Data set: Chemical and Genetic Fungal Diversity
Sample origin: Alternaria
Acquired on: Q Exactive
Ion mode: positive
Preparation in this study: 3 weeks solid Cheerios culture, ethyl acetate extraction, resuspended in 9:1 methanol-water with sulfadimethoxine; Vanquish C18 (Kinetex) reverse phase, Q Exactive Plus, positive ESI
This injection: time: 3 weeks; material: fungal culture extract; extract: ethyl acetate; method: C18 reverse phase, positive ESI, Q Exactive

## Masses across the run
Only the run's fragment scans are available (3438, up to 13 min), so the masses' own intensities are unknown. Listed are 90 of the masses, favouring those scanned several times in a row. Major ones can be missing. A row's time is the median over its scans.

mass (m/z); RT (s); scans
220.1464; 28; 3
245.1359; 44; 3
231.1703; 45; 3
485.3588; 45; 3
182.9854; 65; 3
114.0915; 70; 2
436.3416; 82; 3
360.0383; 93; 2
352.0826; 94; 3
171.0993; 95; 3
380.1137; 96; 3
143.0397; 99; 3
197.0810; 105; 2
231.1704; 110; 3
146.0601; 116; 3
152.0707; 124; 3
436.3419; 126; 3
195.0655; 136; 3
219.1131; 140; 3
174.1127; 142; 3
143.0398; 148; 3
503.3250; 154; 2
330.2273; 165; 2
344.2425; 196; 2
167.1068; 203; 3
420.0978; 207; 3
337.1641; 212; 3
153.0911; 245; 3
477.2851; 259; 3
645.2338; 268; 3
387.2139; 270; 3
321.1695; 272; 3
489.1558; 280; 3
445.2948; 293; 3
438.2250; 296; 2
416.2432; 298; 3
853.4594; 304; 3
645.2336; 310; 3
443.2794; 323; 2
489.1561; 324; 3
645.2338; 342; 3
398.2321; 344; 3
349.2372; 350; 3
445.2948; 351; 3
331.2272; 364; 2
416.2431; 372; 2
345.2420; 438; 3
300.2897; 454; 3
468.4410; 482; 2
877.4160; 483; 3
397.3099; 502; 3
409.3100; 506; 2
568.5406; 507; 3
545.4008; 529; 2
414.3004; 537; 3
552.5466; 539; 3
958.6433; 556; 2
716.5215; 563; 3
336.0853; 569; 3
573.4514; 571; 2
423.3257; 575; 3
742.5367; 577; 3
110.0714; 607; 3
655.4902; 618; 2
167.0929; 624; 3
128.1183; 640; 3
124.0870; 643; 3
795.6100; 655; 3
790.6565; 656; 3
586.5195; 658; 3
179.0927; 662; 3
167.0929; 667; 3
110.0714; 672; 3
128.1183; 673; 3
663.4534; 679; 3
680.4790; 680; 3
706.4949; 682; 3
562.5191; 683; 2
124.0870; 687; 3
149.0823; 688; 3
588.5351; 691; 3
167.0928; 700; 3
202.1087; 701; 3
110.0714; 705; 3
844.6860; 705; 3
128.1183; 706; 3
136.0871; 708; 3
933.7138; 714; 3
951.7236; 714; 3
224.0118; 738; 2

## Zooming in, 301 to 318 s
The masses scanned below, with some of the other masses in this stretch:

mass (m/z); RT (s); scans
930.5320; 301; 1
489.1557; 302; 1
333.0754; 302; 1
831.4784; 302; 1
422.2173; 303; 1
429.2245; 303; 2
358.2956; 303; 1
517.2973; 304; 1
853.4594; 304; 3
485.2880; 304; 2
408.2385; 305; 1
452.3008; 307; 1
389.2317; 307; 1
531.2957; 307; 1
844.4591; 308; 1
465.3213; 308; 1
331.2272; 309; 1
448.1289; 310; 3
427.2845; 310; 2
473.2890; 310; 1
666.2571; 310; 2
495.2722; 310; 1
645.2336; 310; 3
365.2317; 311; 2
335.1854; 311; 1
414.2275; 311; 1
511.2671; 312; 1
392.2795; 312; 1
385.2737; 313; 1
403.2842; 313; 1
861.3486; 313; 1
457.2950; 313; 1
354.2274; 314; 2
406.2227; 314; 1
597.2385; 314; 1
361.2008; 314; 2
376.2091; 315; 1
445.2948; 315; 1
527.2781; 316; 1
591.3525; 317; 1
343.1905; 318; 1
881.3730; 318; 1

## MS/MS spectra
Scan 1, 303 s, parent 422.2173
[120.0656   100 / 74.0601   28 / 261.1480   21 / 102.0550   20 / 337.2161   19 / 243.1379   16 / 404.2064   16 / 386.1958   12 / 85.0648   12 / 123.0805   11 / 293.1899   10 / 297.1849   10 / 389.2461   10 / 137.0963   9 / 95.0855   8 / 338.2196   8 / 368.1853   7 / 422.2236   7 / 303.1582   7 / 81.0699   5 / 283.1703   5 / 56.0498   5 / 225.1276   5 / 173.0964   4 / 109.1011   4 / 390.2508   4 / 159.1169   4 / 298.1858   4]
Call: Likely formula C22H31NO7 ([M+H]+, ion C22H32NO7+). (p = 0.84).
Annotated peaks:
  56.0498 = C3H6N+
  74.0601 = C3H8NO+
  81.0699 = C6H9+
  85.0648 = C5H9O+
  95.0855 = C7H11+
  102.0550 = C4H8NO2+
  109.1011 = C8H13+
  120.0656 = C4H10NO3+
  123.0805 = C8H11O+
  137.0963 = C9H13O+
  173.0964 = C12H13O+
  225.1276 = C16H17O+ loss of C6H15NO6
  243.1379 = C16H19O2+ loss of C6H13NO5
  261.1480 = C16H21O3+ loss of C6H11NO4
  283.1703 = C19H23O2+ loss of C3H9NO5
  293.1899 = C21H25O+
  297.1849 = C20H25O2+ loss of C2H7NO5
  303.1582 = C18H23O4+ loss of C4H9NO3
  368.1853 = C22H26NO4+ loss of 3 H2O
  386.1958 = C22H28NO5+ loss of 2 H2O
  404.2064 = C22H30NO6+ loss of H2O

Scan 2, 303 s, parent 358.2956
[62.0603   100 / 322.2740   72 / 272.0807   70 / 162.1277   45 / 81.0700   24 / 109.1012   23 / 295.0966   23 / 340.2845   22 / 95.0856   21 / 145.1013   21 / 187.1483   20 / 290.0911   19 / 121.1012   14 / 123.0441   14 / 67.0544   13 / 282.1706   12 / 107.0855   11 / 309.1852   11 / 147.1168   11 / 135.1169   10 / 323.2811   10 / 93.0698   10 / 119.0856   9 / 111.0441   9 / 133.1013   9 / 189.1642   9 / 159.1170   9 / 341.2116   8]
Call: The ion is C20H40NO4+. (p = 0.99).
Annotated peaks:
  62.0603 = C2H8NO+
  67.0544 = C5H7+
  81.0700 = C6H9+
  93.0698 = C7H9+
  95.0856 = C7H11+
  107.0855 = C8H11+
  109.1012 = C8H13+
  111.0441 = C6H7O2+
  119.0856 = C9H11+
  123.0441 = C7H7O2+
  133.1013 = C10H13+
  135.1169 = C10H15+
  145.1013 = C11H13+
  147.1168 = C11H15+
  159.1170 = C12H15+
  162.1277 = C11H16N+
  187.1483 = C14H19+
  189.1642 = C14H21+
  322.2740 = C20H36NO2+ loss of 2 H2O
  340.2845 = C20H38NO3+ loss of H2O

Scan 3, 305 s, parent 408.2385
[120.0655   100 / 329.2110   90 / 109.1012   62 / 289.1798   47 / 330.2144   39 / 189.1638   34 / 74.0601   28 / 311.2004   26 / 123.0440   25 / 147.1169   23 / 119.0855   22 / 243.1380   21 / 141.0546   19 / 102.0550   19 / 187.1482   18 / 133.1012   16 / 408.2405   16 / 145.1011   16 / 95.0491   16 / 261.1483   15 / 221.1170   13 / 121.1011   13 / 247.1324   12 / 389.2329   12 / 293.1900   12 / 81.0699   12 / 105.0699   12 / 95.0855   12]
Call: Likely formula C22H33NO6 ([M+H]+, ion C22H34NO6+). (p = 0.93).
Annotated peaks:
  74.0601 = C3H8NO+
  81.0699 = C6H9+
  95.0491 = C6H7O+
  95.0855 = C7H11+
  102.0550 = C4H8NO2+
  105.0699 = C8H9+
  109.1012 = C8H13+
  119.0855 = C9H11+
  120.0655 = C4H10NO3+
  123.0440 = C7H7O2+
  133.1012 = C10H13+
  141.0546 = C7H9O3+
  145.1011 = C11H13+
  147.1169 = C11H15+
  187.1482 = C14H19+
  189.1638 = C14H21+
  221.1170 = C13H17O3+ loss of C9H17NO3
  243.1380 = C16H19O2+ loss of C6H15NO4
  247.1324 = C15H19O3+ loss of C7H15NO3
  261.1483 = C16H21O3+ loss of C6H13NO3
  289.1798 = C18H25O3+ loss of C4H9NO3
  293.1900 = C21H25O+
  311.2004 = C21H27O2+
  329.2110 = C21H29O3+ loss of CH5NO3
  408.2405 = C22H34NO6+ precursor

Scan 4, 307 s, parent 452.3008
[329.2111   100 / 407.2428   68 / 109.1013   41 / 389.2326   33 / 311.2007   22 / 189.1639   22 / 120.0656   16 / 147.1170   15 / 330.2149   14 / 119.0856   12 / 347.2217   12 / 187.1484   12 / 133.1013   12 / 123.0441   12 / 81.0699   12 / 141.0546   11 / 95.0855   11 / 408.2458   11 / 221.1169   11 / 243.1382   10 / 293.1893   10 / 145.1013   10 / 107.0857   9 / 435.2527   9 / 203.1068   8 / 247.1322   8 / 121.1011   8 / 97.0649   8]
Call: Likely formula C25H38O6 ([M+NH4]+, ion C25H42NO6+). (p = 0.81).
Annotated peaks:
  81.0699 = C6H9+
  95.0855 = C7H11+
  97.0649 = C6H9O+
  107.0857 = C8H11+
  109.1013 = C8H13+
  119.0856 = C9H11+
  123.0441 = C7H7O2+
  133.1013 = C10H13+
  141.0546 = C7H9O3+
  145.1013 = C11H13+
  147.1170 = C11H15+
  187.1484 = C14H19+
  189.1639 = C14H21+
  203.1068 = C13H15O2+
  221.1169 = C13H17O3+
  243.1382 = C16H19O2+
  247.1322 = C15H19O3+
  347.2217 = C21H31O4+ loss of C4H11NO2
  389.2326 = C23H33O5+
  407.2428 = C23H35O6+ loss of C2H7N

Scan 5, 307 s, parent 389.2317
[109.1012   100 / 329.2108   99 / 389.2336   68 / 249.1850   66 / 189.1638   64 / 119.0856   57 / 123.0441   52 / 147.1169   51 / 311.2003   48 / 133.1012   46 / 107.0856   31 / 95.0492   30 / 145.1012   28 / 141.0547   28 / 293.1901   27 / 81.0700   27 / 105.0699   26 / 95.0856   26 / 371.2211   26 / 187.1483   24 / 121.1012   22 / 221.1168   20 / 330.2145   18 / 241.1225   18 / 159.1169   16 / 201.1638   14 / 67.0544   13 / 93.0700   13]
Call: The ion is C23H33O5+. (p = 0.99).
Annotated peaks:
  67.0544 = C5H7+
  81.0700 = C6H9+
  93.0700 = C7H9+
  95.0492 = C6H7O+
  95.0856 = C7H11+
  105.0699 = C8H9+
  107.0856 = C8H11+
  109.1012 = C8H13+
  119.0856 = C9H11+
  123.0441 = C7H7O2+
  133.1012 = C10H13+
  141.0547 = C7H9O3+
  145.1012 = C11H13+
  147.1169 = C11H15+
  159.1169 = C12H15+
  187.1483 = C14H19+
  189.1638 = C14H21+
  201.1638 = C15H21+ loss of C8H12O5
  221.1168 = C13H17O3+ loss of C10H16O2
  241.1225 = C16H17O2+ loss of C7H16O3
  249.1850 = C16H25O2+ loss of C7H8O3
  293.1901 = C21H25O+
  311.2003 = C21H27O2+ loss of C2H6O3
  329.2108 = C21H29O3+ loss of C2H4O2
  371.2211 = C23H31O4+ loss of H2O
  389.2336 = C23H33O5+ precursor

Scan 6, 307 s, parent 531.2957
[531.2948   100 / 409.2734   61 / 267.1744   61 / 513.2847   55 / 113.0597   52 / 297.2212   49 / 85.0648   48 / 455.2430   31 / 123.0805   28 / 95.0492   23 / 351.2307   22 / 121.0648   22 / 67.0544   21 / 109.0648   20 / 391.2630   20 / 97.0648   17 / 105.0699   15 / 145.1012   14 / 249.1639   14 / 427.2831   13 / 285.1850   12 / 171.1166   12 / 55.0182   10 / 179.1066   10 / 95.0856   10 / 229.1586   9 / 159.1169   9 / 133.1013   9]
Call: The ion is C30H43O8+. (p = 0.98).
Annotated peaks:
  55.0182 = C3H3O+
  67.0544 = C5H7+
  85.0648 = C5H9O+
  95.0492 = C6H7O+
  95.0856 = C7H11+
  97.0648 = C6H9O+
  105.0699 = C8H9+
  109.0648 = C7H9O+
  113.0597 = C6H9O2+
  121.0648 = C8H9O+
  123.0805 = C8H11O+
  133.1013 = C10H13+
  145.1012 = C11H13+
  159.1169 = C12H15+
  171.1166 = C13H15+
  179.1066 = C11H15O2+
  229.1586 = C16H21O+
  249.1639 = C19H21+
  267.1744 = C19H23O+
  285.1850 = C19H25O2+
  297.2212 = C21H29O+
  391.2630 = C27H35O2+ loss of C3H8O6
  409.2734 = C27H37O3+ loss of C3H6O5
  427.2831 = C27H39O4+ loss of C3H4O4
  455.2430 = C27H35O6+ loss of C3H8O2
  513.2847 = C30H41O7+ loss of H2O
  531.2948 = C30H43O8+ precursor

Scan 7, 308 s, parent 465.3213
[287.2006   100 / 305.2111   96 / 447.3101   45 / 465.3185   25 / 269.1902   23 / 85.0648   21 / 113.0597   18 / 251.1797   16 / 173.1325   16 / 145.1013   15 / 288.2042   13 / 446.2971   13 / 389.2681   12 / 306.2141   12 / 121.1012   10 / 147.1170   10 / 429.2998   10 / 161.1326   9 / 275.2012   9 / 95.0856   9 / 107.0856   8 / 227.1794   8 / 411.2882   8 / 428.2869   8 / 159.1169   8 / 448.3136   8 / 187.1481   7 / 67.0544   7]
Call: The ion is C27H45O6+. (p = 1.00). Class: Steroids and steroid derivatives.
Annotated peaks:
  67.0544 = C5H7+
  85.0648 = C5H9O+
  95.0856 = C7H11+
  107.0856 = C8H11+
  113.0597 = C6H9O2+
  145.1013 = C11H13+
  147.1170 = C11H15+
  159.1169 = C12H15+
  161.1326 = C12H17+
  173.1325 = C13H17+
  187.1481 = C14H19+
  227.1794 = C17H23+
  251.1797 = C19H23+
  275.2012 = C18H27O2+ loss of C9H18O4
  287.2006 = C19H27O2+ loss of C8H18O4
  305.2111 = C19H29O3+ loss of C8H16O3
  389.2681 = C24H37O4+ loss of C3H8O2
  411.2882 = C27H39O3+ loss of 3 H2O
  429.2998 = C27H41O4+ loss of 2 H2O
  447.3101 = C27H43O5+ loss of H2O
  465.3185 = C27H45O6+ precursor

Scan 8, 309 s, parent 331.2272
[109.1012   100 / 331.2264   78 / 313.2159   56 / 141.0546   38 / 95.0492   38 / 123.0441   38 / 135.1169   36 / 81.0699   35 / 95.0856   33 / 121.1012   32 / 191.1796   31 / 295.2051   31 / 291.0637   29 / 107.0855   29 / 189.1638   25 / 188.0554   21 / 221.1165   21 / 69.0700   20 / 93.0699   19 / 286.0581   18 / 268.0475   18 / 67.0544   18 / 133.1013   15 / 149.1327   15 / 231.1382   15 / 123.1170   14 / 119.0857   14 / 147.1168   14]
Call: Likely formula C21H30O3 ([M+H]+, ion C21H31O3+). (p = 0.86). Class: Prenol lipids.
Annotated peaks:
  67.0544 = C5H7+
  69.0700 = C5H9+
  81.0699 = C6H9+
  93.0699 = C7H9+
  95.0492 = C6H7O+
  95.0856 = C7H11+
  107.0855 = C8H11+
  109.1012 = C8H13+
  119.0857 = C9H11+
  123.0441 = C7H7O2+
  123.1170 = C9H15+
  133.1013 = C10H13+ loss of C11H18O3
  135.1169 = C10H15+ loss of C11H16O3
  141.0546 = C7H9O3+ loss of C14H22
  147.1168 = C11H15+ loss of C10H16O3
  149.1327 = C11H17+ loss of C10H14O3
  189.1638 = C14H21+ loss of C7H10O3
  191.1796 = C14H23+ loss of C7H8O3
  221.1165 = C13H17O3+ loss of C8H14
  231.1382 = C15H19O2+ loss of C6H12O
  295.2051 = C21H27O+ loss of 2 H2O
  313.2159 = C21H29O2+ loss of H2O
  331.2264 = C21H31O3+ precursor

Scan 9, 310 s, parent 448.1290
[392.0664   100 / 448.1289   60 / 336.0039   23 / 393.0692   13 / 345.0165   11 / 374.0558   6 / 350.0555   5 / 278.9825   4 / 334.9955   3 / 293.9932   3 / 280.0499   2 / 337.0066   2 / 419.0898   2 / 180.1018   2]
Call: Reads as metal adduct ion. (p = 0.50)

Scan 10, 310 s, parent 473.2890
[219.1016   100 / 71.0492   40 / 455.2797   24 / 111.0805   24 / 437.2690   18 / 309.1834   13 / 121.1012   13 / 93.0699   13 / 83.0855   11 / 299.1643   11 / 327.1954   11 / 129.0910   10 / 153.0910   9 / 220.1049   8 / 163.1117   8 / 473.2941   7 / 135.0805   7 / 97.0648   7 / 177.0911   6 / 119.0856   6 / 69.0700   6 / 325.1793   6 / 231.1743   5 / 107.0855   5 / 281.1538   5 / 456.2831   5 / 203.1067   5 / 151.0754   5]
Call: The ion is C28H41O6+. (p = 0.99).
Annotated peaks:
  69.0700 = C5H9+
  71.0492 = C4H7O+
  83.0855 = C6H11+
  93.0699 = C7H9+
  97.0648 = C6H9O+
  107.0855 = C8H11+
  111.0805 = C7H11O+
  119.0856 = C9H11+
  129.0910 = C7H13O2+
  135.0805 = C9H11O+
  151.0754 = C9H11O2+
  153.0910 = C9H13O2+
  163.1117 = C11H15O+
  177.0911 = C11H13O2+
  203.1067 = C13H15O2+
  219.1016 = C13H15O3+
  231.1743 = C16H23O+
  281.1538 = C19H21O2+ loss of C9H20O4
  299.1643 = C19H23O3+ loss of C9H18O3
  325.1793 = C21H25O3+ loss of C7H16O3
  327.1954 = C21H27O3+ loss of C7H14O3
  437.2690 = C28H37O4+ loss of 2 H2O
  455.2797 = C28H39O5+ loss of H2O
  473.2941 = C28H41O6+ precursor

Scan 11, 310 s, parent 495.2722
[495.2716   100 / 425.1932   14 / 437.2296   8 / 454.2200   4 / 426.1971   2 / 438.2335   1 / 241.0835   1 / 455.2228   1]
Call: Likely formula C28H40O6 ([M+Na]+, ion C28H40NaO6+). (p = 0.94).
Annotated peaks:
  241.0835 = C13H14NaO3+
  425.1932 = C23H30NaO6+ loss of C5H10
  437.2296 = C25H34NaO5+ loss of C3H6O
  495.2716 = C28H40NaO6+ precursor

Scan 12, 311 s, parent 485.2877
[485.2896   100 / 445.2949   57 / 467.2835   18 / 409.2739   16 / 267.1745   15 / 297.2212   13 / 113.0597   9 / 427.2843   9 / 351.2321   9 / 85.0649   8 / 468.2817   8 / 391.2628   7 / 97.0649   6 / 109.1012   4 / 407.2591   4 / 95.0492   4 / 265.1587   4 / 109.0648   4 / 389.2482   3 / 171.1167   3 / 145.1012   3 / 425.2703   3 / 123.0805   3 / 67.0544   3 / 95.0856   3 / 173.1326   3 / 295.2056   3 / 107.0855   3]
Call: Likely formula C27H42O6 ([M+Na]+, ion C27H42NaO6+). (p = 0.77).
Annotated peaks:
  67.0544 = C5H7+
  85.0649 = C5H9O+
  95.0492 = C6H7O+
  95.0856 = C7H11+
  97.0649 = C6H9O+
  107.0855 = C8H11+
  109.0648 = C7H9O+
  109.1012 = C8H13+
  113.0597 = C6H9O2+
  123.0805 = C8H11O+
  145.1012 = C11H13+
  171.1167 = C13H15+
  173.1326 = C13H17+
  265.1587 = C19H21O+
  267.1745 = C19H23O+
  295.2056 = C21H27O+
  297.2212 = C21H29O+ loss of C6H13NaO5
  351.2321 = C24H31O2+
  389.2482 = C27H33O2+
  391.2628 = C27H35O2+
  407.2591 = C27H35O3+
  409.2739 = C27H37O3+
  427.2843 = C27H39O4+
  445.2949 = C27H41O5+ loss of HNaO
  485.2896 = C27H42NaO6+ precursor

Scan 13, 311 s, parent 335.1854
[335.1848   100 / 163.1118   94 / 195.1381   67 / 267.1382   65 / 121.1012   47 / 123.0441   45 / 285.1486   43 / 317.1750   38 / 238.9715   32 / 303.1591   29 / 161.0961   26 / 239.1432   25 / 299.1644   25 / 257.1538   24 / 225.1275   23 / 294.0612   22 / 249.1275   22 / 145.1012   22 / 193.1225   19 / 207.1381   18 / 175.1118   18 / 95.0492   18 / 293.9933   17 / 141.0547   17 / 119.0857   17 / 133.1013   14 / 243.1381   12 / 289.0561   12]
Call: The ion is C19H27O5+. (p = 1.00).
Annotated peaks:
  95.0492 = C6H7O+
  119.0857 = C9H11+
  123.0441 = C7H7O2+
  133.1013 = C10H13+
  141.0547 = C7H9O3+ loss of C12H18O2
  145.1012 = C11H13+ loss of C8H14O5
  161.0961 = C11H13O+ loss of C8H14O4
  163.1118 = C11H15O+ loss of C8H12O4
  175.1118 = C12H15O+ loss of C7H12O4
  193.1225 = C12H17O2+ loss of C7H10O3
  195.1381 = C12H19O2+ loss of C7H8O3
  207.1381 = C13H19O2+ loss of C6H8O3
  225.1275 = C16H17O+
  239.1432 = C17H19O+
  243.1381 = C16H19O2+ loss of C3H8O3
  249.1275 = C18H17O+
  257.1538 = C17H21O2+ loss of C2H6O3
  267.1382 = C18H19O2+
  285.1486 = C18H21O3+
  299.1644 = C19H23O3+ loss of 2 H2O
  303.1591 = C18H23O4+ loss of CH4O
  317.1750 = C19H25O4+ loss of H2O
  335.1848 = C19H27O5+ precursor

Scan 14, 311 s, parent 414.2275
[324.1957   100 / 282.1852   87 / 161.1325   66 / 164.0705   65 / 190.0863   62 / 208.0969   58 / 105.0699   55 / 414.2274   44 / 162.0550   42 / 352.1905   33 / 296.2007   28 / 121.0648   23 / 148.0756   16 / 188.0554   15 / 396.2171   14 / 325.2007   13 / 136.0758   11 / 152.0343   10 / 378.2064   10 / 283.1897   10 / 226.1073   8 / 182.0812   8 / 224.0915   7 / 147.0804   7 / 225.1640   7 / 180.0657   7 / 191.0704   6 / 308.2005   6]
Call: The ion is C24H32NO5+. (p = 0.99).
Annotated peaks:
  105.0699 = C8H9+
  121.0648 = C8H9O+
  136.0758 = C8H10NO+
  147.0804 = C10H11O+
  148.0756 = C9H10NO+
  152.0343 = C7H6NO3+
  161.1325 = C12H17+
  162.0550 = C9H8NO2+
  164.0705 = C9H10NO2+
  180.0657 = C9H10NO3+
  182.0812 = C9H12NO3+
  188.0554 = C7H10NO5+
  190.0863 = C11H12NO2+
  191.0704 = C11H11O3+
  208.0969 = C11H14NO3+
  224.0915 = C11H14NO4+ loss of C13H18O
  225.1640 = C17H21+ loss of C7H11NO5
  226.1073 = C11H16NO4+ loss of C13H16O
  282.1852 = C19H24NO+ loss of C5H8O4
  296.2007 = C20H26NO+ loss of C4H6O4
  308.2005 = C21H26NO+ loss of C3H6O4
  324.1957 = C21H26NO2+ loss of C3H6O3
  352.1905 = C22H26NO3+ loss of C2H6O2
  378.2064 = C24H28NO3+ loss of 2 H2O
  396.2171 = C24H30NO4+ loss of H2O
  414.2274 = C24H32NO5+ precursor

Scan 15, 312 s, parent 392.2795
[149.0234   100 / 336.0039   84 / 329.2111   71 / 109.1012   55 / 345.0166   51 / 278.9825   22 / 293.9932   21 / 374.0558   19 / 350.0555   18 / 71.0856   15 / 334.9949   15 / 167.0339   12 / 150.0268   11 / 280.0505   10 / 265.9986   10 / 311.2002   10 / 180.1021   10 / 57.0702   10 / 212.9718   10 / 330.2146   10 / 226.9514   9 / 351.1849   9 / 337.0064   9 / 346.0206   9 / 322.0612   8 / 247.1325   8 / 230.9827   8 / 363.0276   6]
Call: Likely formula C23H34O4 ([M+NH4]+, ion C23H38NO4+). (p = 0.96).
Annotated peaks:
  57.0702 = C4H9+
  71.0856 = C5H11+
  109.1012 = C8H13+
  149.0234 = C8H5O3+
  167.0339 = C8H7O4+
  180.1021 = C10H14NO2+
  247.1325 = C15H19O3+ loss of C8H19NO
  311.2002 = C21H27O2+
  329.2111 = C21H29O3+

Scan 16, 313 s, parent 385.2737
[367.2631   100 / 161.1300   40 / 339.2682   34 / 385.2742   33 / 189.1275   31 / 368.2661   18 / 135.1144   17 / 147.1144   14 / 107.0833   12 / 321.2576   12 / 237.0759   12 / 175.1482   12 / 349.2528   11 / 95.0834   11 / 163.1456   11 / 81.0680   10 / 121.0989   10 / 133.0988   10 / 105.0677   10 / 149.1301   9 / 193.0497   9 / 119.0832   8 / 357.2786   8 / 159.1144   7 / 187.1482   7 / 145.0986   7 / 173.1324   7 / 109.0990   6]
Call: The ion is C25H37O3+. This scan alone may not settle the call. (p = 0.92).
Annotated peaks:
  173.1324 = C13H17+
  175.1482 = C13H19+
  187.1482 = C14H19+ loss of C11H18O3
  189.1275 = C13H17O+ loss of C12H20O2
  321.2576 = C24H33+ loss of CH2O2 + H2O
  339.2682 = C24H35O+ loss of CH2O2
  349.2528 = C25H33O+ loss of 2 H2O
  357.2786 = C24H37O2+ loss of CO
  367.2631 = C25H35O2+ loss of H2O
  385.2742 = C25H37O3+ precursor

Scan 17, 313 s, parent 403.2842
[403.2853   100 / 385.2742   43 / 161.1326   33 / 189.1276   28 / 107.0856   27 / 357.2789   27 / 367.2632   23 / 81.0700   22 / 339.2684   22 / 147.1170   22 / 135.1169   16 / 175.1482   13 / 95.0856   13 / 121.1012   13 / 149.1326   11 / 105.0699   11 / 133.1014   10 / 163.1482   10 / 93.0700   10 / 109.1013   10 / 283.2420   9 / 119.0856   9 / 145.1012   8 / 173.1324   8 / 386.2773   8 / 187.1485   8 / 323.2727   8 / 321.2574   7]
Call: The ion is C25H39O4+. (p = 1.00).
Annotated peaks:
  81.0700 = C6H9+
  93.0700 = C7H9+
  95.0856 = C7H11+
  105.0699 = C8H9+
  107.0856 = C8H11+
  109.1013 = C8H13+
  119.0856 = C9H11+
  133.1014 = C10H13+
  135.1169 = C10H15+
  145.1012 = C11H13+
  147.1170 = C11H15+
  149.1326 = C11H17+
  161.1326 = C12H17+
  163.1482 = C12H19+
  173.1324 = C13H17+
  175.1482 = C13H19+
  187.1485 = C14H19+
  189.1276 = C13H17O+
  283.2420 = C21H31+ loss of C4H8O4
  321.2574 = C24H33+
  323.2727 = C24H35+ loss of CH4O4
  339.2684 = C24H35O+ loss of CH2O2 + H2O
  357.2789 = C24H37O2+ loss of CH2O2
  367.2632 = C25H35O2+ loss of 2 H2O
  385.2742 = C25H37O3+ loss of H2O
  403.2853 = C25H39O4+ precursor

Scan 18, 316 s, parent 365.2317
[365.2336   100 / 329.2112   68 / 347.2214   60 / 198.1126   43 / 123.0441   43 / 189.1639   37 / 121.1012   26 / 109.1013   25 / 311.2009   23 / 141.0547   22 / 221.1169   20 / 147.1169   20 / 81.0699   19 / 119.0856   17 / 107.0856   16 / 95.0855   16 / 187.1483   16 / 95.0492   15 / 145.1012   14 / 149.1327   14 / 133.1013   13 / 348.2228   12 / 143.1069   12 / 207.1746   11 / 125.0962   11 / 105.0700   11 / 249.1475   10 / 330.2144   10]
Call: Likely formula C21H32O5 ([M+H]+, ion C21H33O5+). (p = 0.92).
Annotated peaks:
  81.0699 = C6H9+
  95.0492 = C6H7O+
  95.0855 = C7H11+
  105.0700 = C8H9+
  107.0856 = C8H11+
  109.1013 = C8H13+
  119.0856 = C9H11+
  123.0441 = C7H7O2+
  125.0962 = C8H13O+
  133.1013 = C10H13+
  141.0547 = C7H9O3+
  143.1069 = C8H15O2+
  145.1012 = C11H13+
  147.1169 = C11H15+
  149.1327 = C11H17+
  187.1483 = C14H19+ loss of C7H14O5
  189.1639 = C14H21+ loss of C7H12O5
  207.1746 = C14H23O+ loss of C7H10O4
  221.1169 = C13H17O3+ loss of C8H16O2
  311.2009 = C21H27O2+ loss of 3 H2O
  329.2112 = C21H29O3+ loss of 2 H2O
  347.2214 = C21H31O4+ loss of H2O
  365.2336 = C21H33O5+ precursor

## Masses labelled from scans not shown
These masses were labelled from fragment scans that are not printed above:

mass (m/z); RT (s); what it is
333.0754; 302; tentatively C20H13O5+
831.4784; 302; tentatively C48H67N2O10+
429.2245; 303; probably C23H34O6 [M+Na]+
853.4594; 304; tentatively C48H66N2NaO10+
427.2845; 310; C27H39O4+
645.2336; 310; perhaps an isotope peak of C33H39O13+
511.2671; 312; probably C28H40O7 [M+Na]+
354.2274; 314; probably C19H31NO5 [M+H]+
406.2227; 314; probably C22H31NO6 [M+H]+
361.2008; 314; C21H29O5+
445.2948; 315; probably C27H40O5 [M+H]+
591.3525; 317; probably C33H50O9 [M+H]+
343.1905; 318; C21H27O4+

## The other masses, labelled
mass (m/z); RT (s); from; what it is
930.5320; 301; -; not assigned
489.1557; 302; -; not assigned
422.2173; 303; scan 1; probably C22H31NO7 [M+H]+
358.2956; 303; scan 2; C20H40NO4+
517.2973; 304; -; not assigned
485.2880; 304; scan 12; probably C27H42O6 [M+Na]+
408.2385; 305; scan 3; probably C22H33NO6 [M+H]+
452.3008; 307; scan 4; probably C25H38O6 [M+NH4]+
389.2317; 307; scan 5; C23H33O5+
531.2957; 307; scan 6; C30H43O8+
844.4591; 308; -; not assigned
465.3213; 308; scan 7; C27H45O6+
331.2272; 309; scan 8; probably C21H30O3 [M+H]+
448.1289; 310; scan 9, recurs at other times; probably a metal adduct ion (perhaps background, or a peak's tail)
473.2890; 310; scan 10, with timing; probably [M+H]+ of the molecule that gives 495.2722 (C28H40O6)
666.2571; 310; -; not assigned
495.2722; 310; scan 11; probably C28H40O6 [M+Na]+
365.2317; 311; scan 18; probably C21H32O5 [M+H]+
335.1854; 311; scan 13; C19H27O5+
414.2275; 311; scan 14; C24H32NO5+
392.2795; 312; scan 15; probably C23H34O4 [M+NH4]+
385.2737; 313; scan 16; probably C25H37O3+
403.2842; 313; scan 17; C25H39O4+
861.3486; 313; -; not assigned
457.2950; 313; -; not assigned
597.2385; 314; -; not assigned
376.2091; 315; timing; probably [M+Na]+ of the molecule that gives 354.2274 (C19H31NO5)
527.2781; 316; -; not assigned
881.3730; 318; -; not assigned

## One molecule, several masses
- At 310 s, 2 masses probably come from one molecule, C28H40O6: 495.2722 [M+Na]+ and 473.2890 [M+H]+.
- At 314 s, 2 masses probably come from one molecule, C19H31NO5: 354.2274 [M+H]+ and 376.2091 [M+Na]+.